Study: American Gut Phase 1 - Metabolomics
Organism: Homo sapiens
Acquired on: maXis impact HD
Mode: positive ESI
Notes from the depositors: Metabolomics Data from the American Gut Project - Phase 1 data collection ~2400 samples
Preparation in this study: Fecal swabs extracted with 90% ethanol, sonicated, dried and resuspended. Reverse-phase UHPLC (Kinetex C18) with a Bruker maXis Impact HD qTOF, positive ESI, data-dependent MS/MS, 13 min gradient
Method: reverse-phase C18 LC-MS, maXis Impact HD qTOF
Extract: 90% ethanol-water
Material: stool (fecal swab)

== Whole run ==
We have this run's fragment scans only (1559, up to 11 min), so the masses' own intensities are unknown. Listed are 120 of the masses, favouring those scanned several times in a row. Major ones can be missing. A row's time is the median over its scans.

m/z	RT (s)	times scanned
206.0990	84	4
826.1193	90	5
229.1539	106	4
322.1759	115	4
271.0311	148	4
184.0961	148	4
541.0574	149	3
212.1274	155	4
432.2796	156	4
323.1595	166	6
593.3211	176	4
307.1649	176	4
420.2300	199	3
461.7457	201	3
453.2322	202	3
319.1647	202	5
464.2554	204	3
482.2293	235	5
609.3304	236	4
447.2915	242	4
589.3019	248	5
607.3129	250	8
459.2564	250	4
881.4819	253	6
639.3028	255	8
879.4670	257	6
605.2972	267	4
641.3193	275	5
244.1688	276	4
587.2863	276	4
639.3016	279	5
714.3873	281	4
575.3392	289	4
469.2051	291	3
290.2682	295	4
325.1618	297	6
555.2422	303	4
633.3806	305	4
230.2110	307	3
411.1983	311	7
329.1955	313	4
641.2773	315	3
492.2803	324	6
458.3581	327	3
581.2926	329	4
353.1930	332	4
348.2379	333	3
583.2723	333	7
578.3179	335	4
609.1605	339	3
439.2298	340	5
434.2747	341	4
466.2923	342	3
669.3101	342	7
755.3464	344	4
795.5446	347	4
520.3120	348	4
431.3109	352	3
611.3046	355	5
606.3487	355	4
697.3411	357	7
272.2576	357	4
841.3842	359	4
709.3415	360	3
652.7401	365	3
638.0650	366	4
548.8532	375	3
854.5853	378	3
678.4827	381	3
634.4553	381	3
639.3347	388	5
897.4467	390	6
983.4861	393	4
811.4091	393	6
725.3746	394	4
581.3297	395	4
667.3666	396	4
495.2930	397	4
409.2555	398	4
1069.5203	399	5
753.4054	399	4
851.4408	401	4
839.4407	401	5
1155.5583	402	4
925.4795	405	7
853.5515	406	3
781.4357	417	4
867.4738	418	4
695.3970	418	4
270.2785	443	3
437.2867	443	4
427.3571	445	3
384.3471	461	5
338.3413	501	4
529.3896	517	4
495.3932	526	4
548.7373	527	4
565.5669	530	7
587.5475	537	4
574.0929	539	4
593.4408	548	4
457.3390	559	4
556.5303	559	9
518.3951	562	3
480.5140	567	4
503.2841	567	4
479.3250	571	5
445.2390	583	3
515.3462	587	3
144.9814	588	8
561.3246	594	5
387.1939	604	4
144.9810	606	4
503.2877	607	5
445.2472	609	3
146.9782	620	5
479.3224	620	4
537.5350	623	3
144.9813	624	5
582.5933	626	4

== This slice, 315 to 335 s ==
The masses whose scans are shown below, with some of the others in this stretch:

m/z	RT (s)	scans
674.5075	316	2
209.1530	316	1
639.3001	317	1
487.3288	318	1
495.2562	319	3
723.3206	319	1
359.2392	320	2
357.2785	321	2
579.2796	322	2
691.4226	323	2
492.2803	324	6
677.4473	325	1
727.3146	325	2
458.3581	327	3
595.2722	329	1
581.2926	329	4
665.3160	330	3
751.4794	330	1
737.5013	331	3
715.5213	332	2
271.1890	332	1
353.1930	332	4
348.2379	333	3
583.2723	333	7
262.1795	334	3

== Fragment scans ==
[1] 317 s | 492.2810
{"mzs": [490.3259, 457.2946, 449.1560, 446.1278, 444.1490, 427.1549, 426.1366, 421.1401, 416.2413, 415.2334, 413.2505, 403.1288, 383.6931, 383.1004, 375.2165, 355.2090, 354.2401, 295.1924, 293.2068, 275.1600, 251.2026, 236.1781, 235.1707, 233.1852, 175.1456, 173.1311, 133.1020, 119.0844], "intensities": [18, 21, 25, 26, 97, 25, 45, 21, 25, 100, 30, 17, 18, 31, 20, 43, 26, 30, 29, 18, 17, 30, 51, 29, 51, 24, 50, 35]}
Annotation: Ion formula C23H42NO10+; adduct and structure open. This scan alone may not settle the call.

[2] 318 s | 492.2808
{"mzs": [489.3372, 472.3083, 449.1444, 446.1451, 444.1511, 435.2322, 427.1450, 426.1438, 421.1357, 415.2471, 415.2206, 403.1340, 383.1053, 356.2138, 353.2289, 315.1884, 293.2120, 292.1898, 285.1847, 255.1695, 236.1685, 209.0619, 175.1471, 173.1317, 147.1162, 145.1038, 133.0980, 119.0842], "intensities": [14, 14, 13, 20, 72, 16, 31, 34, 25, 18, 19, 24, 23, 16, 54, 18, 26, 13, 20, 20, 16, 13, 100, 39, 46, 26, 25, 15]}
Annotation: Ion formula C23H42NO10+; adduct and structure open. This scan alone may not settle the call. Some main peaks are unassigned, so the spectrum may be mixed.

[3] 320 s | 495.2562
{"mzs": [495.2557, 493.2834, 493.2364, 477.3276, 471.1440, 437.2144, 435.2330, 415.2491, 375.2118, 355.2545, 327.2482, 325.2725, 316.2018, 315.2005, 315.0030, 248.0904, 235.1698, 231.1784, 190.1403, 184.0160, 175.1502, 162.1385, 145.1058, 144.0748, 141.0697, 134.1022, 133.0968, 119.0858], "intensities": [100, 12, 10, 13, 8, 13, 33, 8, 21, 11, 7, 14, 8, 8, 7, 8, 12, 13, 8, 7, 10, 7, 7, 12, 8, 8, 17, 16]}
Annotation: Best ion formula, uncertain: C24H40NaO9+. This scan alone may not settle the call.

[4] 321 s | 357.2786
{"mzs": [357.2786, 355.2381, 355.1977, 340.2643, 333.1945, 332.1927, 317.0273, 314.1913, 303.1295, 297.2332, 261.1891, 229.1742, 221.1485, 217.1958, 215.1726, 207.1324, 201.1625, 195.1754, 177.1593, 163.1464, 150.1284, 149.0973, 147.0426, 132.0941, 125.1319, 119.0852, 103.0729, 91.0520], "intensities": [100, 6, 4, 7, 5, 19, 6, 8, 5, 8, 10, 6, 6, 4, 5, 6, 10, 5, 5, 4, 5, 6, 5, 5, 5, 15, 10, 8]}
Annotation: Best ion formula, uncertain: C24H37O2+.

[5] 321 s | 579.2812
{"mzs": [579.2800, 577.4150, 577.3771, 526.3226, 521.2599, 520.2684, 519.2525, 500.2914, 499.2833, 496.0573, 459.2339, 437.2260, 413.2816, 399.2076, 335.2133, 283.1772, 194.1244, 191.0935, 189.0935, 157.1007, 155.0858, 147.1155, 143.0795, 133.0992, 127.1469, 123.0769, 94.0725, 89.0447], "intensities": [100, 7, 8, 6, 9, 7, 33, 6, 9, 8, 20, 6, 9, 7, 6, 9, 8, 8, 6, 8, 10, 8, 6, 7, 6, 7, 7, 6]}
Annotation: Best ion formula, uncertain: C28H44NaO11+. This scan alone may not settle the call.

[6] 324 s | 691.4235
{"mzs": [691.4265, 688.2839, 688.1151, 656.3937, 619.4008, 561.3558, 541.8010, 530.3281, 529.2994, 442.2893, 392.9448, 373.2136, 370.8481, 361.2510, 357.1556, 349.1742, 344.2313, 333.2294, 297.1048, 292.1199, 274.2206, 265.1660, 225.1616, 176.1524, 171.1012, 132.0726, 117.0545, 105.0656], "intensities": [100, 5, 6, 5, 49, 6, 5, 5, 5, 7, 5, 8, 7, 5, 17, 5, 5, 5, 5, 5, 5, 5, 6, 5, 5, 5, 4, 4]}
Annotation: Low-mass fragments fit 117.0545 C5H9O3+, 105.0656 C3H9N2O2+.

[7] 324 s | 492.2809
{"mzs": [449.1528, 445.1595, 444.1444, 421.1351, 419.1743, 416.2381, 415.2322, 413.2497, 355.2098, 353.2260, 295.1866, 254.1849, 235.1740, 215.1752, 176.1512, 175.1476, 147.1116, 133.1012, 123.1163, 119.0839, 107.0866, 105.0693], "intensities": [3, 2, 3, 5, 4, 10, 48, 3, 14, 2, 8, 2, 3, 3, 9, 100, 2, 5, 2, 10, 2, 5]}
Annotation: Likely formula C23H38O10 ([M+NH4]+, ion C23H42NO10+). Likely class: Carboxylic acids and derivatives.
Structure candidates for C23H38O10 [M+NH4]+, most likely first:
  (4,6,7,9-tetraacetyloxy-5-propyldecan-2-yl) acetate, CCCC(C(CC(C)OC(C)=O)OC(C)=O)C(OC(C)=O)C(CC(C)OC(C)=O)OC(C)=O, p=0.09
  CCCC(CC(CC(CC(CC(C)OC(C)=O)OC(C)=O)OC(C)=O)OC(C)=O)OC(C)=O (in silico), p=0.05
  none of these, p=0.86
Peak formulas, by exact mass:
  415.2322 C21H35O8+ (loss of C2H7NO2)
  355.2098 C19H31O6+
  175.1476 C13H19+
  133.1012 C10H13+
  105.0693 C8H9+

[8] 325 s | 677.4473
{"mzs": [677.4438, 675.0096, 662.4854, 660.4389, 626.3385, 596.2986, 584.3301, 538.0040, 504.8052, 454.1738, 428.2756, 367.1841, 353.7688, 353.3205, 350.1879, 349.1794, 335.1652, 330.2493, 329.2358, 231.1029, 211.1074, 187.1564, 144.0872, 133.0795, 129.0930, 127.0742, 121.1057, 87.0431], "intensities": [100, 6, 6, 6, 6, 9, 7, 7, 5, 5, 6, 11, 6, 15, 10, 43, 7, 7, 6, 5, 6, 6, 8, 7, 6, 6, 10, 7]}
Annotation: Low-mass fragments fit 87.0431 C4H7O2+.

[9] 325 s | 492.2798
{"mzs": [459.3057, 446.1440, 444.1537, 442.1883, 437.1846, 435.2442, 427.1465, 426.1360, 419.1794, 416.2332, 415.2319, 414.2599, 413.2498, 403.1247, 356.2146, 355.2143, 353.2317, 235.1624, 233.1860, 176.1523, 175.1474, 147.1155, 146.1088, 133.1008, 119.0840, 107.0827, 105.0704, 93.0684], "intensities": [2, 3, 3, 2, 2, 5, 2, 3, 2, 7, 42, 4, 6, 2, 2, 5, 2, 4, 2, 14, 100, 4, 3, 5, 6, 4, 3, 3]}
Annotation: Likely formula C23H38O10 ([M+NH4]+, ion C23H42NO10+). Likely class: Carboxylic acids and derivatives.
Structure candidates for C23H38O10 [M+NH4]+, most likely first:
  (4,6,7,9-tetraacetyloxy-5-propyldecan-2-yl) acetate, CCCC(C(CC(C)OC(C)=O)OC(C)=O)C(OC(C)=O)C(CC(C)OC(C)=O)OC(C)=O, p=0.09
  CCCC(CC(CC(CC(CC(C)OC(C)=O)OC(C)=O)OC(C)=O)OC(C)=O)OC(C)=O (in silico), p=0.05
  none of these, p=0.86
Peak formulas, by exact mass:
  415.2319 C21H35O8+ (loss of C2H7NO2)
  175.1474 C13H19+
  133.1008 C10H13+

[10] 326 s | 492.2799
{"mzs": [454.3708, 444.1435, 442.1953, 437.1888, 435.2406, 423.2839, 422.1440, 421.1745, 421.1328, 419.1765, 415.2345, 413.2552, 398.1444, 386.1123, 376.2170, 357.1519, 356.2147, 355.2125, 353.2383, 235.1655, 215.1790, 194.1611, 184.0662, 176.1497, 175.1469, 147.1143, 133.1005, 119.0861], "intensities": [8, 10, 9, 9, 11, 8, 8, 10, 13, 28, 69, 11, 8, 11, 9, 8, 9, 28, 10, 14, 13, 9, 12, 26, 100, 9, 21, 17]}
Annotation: Ion formula C23H42NO10+; adduct and structure open. This scan alone may not settle the call.

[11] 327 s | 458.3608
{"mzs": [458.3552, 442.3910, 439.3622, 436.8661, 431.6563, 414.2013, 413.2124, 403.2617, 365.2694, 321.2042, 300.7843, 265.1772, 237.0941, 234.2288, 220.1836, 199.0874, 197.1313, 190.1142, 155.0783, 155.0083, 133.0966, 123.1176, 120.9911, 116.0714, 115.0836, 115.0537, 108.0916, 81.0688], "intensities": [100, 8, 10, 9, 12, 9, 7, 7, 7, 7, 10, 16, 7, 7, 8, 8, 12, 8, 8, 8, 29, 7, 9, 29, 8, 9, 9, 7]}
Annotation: Low-mass fragments fit 133.0966 C5H13N2O2+, 123.1176 C9H15+, 116.0714 C5H10NO2+, 115.0537 C9H7+.

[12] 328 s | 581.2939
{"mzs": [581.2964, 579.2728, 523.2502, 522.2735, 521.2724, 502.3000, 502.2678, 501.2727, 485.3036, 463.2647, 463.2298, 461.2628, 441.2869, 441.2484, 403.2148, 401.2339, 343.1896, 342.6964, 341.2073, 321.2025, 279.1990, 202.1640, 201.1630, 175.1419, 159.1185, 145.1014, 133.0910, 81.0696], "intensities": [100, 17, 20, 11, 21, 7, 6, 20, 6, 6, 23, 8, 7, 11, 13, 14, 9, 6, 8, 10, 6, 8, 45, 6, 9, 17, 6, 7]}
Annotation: Precursor loses C2H4O2 to 521.2724. Low-mass fragments fit 145.1014 C11H13+, 81.0696 C6H9+.

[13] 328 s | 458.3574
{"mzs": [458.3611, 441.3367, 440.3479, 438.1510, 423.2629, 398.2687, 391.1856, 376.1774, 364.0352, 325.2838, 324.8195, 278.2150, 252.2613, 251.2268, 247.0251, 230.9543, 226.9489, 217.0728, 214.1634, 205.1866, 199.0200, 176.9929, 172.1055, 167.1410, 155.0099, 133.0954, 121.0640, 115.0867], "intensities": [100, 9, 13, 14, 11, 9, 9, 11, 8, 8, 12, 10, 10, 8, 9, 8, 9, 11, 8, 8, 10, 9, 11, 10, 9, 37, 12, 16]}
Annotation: Precursor loses H2O to 440.3479. Low-mass fragments fit 115.0867 C5H11N2O+.

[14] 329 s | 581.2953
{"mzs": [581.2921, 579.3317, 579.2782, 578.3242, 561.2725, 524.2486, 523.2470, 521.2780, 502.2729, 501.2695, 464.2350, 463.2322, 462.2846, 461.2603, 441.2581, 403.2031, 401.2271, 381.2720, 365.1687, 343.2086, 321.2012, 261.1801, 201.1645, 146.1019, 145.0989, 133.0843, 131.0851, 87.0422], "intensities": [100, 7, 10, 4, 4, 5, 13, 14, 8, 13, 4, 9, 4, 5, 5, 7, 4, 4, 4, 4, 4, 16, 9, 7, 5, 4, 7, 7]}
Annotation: Best ion formula, uncertain: C28H46NaO11+. This scan alone may not settle the call.

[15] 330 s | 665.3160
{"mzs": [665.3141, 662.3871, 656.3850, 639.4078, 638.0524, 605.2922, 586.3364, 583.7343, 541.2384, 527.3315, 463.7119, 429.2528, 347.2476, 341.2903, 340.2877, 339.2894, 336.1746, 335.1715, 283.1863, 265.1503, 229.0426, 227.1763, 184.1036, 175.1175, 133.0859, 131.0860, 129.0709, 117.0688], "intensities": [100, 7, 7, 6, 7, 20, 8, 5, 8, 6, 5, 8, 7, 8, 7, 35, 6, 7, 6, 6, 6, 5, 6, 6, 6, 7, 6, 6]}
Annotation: Best ion formula, uncertain: C32H50NaO13+. This scan alone may not settle the call.

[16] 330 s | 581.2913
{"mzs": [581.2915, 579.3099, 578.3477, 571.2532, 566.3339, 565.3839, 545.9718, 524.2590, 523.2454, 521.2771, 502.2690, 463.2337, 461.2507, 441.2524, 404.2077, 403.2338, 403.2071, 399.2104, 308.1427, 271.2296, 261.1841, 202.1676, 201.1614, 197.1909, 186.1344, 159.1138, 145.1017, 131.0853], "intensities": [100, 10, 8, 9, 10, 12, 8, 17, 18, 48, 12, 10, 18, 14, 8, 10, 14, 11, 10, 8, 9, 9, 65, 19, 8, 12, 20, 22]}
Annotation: Best ion formula, uncertain: C28H46NaO11+. This scan alone may not settle the call.

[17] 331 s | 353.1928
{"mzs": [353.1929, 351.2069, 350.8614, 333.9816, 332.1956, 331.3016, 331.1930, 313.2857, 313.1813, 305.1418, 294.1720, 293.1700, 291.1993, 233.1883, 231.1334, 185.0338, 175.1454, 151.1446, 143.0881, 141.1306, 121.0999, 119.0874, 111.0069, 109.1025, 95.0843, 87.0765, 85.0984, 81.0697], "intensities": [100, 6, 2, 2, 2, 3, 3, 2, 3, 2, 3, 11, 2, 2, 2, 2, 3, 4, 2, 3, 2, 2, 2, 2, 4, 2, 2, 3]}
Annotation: Best ion formula, uncertain: C17H30NaO6+.

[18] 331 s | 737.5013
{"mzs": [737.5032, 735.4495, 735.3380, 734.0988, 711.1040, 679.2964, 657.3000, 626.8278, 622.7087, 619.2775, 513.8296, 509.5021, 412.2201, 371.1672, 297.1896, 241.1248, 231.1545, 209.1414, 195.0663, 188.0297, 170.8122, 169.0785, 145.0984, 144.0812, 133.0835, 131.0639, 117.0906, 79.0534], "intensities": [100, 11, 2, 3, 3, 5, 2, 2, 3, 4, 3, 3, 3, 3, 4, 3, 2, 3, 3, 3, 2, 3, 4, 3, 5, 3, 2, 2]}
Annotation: Ion formula C36H74NaO13+; adduct and structure open. This ion alone may not settle the call.

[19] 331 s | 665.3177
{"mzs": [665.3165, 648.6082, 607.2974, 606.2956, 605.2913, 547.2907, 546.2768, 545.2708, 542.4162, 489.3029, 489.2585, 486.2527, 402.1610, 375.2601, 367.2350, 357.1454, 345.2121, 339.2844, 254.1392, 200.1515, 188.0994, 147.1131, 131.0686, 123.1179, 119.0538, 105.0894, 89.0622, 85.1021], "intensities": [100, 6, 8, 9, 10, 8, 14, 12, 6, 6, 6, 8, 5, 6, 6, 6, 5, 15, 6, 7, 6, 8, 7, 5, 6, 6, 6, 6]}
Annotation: Best ion formula, uncertain: C32H50NaO13+. This scan alone may not settle the call.

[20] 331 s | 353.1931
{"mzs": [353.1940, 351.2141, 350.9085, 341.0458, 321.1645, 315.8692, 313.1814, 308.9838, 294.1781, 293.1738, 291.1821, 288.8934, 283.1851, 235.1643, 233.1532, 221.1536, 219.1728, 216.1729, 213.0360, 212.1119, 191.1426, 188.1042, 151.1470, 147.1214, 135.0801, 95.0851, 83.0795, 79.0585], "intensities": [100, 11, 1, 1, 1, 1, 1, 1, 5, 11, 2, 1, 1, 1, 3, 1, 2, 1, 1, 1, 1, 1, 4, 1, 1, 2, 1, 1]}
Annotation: Best ion formula, uncertain: C17H30NaO6+.
Peak formulas, by exact mass:
  353.1940 C17H30NaO6+ (precursor)
  293.1738 C17H25O4+
  233.1532 C15H21O2+
  221.1536 C14H21O2+
  213.0360 C7H10NaO6+
  191.1426 C13H19O+
  151.1470 C11H19+
  135.0801 C9H11O+
  95.0851 C7H11+

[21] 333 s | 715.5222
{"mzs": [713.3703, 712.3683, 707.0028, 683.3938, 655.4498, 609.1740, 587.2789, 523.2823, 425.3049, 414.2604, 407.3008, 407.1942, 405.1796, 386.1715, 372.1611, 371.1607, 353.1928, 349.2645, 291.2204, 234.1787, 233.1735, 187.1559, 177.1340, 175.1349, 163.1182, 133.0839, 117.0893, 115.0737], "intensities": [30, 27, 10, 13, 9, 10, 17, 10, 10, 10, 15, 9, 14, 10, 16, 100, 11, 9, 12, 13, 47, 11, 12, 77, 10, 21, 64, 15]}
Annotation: Ion formula C36H75O13+; adduct and structure open. This scan alone may not settle the call. Some main peaks are unassigned, so the spectrum may be mixed.

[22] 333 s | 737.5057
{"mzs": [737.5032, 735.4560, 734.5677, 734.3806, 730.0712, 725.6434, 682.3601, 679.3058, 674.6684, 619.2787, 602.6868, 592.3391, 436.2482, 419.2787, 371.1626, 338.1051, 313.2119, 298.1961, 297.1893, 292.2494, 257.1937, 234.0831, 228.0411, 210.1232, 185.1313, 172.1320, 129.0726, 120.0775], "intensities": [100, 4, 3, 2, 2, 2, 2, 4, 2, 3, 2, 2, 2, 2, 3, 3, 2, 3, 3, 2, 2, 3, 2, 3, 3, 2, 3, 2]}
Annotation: Best ion formula, uncertain: C36H74NaO13+. This ion alone may not settle the call.

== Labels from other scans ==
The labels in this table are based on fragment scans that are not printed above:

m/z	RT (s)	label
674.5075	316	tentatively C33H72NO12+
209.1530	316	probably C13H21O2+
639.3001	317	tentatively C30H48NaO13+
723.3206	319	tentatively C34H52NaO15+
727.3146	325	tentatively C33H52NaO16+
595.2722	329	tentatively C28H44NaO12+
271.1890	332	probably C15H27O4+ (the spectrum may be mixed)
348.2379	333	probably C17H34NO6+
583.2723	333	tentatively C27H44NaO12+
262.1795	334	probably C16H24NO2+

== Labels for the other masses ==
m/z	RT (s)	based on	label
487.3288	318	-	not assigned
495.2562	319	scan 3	tentatively C24H40NaO9+
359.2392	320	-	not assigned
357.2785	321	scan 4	tentatively C24H37O2+
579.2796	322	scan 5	tentatively C28H44NaO11+
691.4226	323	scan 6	not assigned
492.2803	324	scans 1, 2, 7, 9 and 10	probably C23H38O10 [M+NH4]+
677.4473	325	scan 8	not assigned
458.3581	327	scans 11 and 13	not assigned
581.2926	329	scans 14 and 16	tentatively C28H46NaO11+
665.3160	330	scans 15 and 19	tentatively C32H50NaO13+
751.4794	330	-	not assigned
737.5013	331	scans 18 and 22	probably C36H74NaO13+
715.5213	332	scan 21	probably C36H75O13+ (the spectrum may be mixed)
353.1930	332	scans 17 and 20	tentatively C17H30NaO6+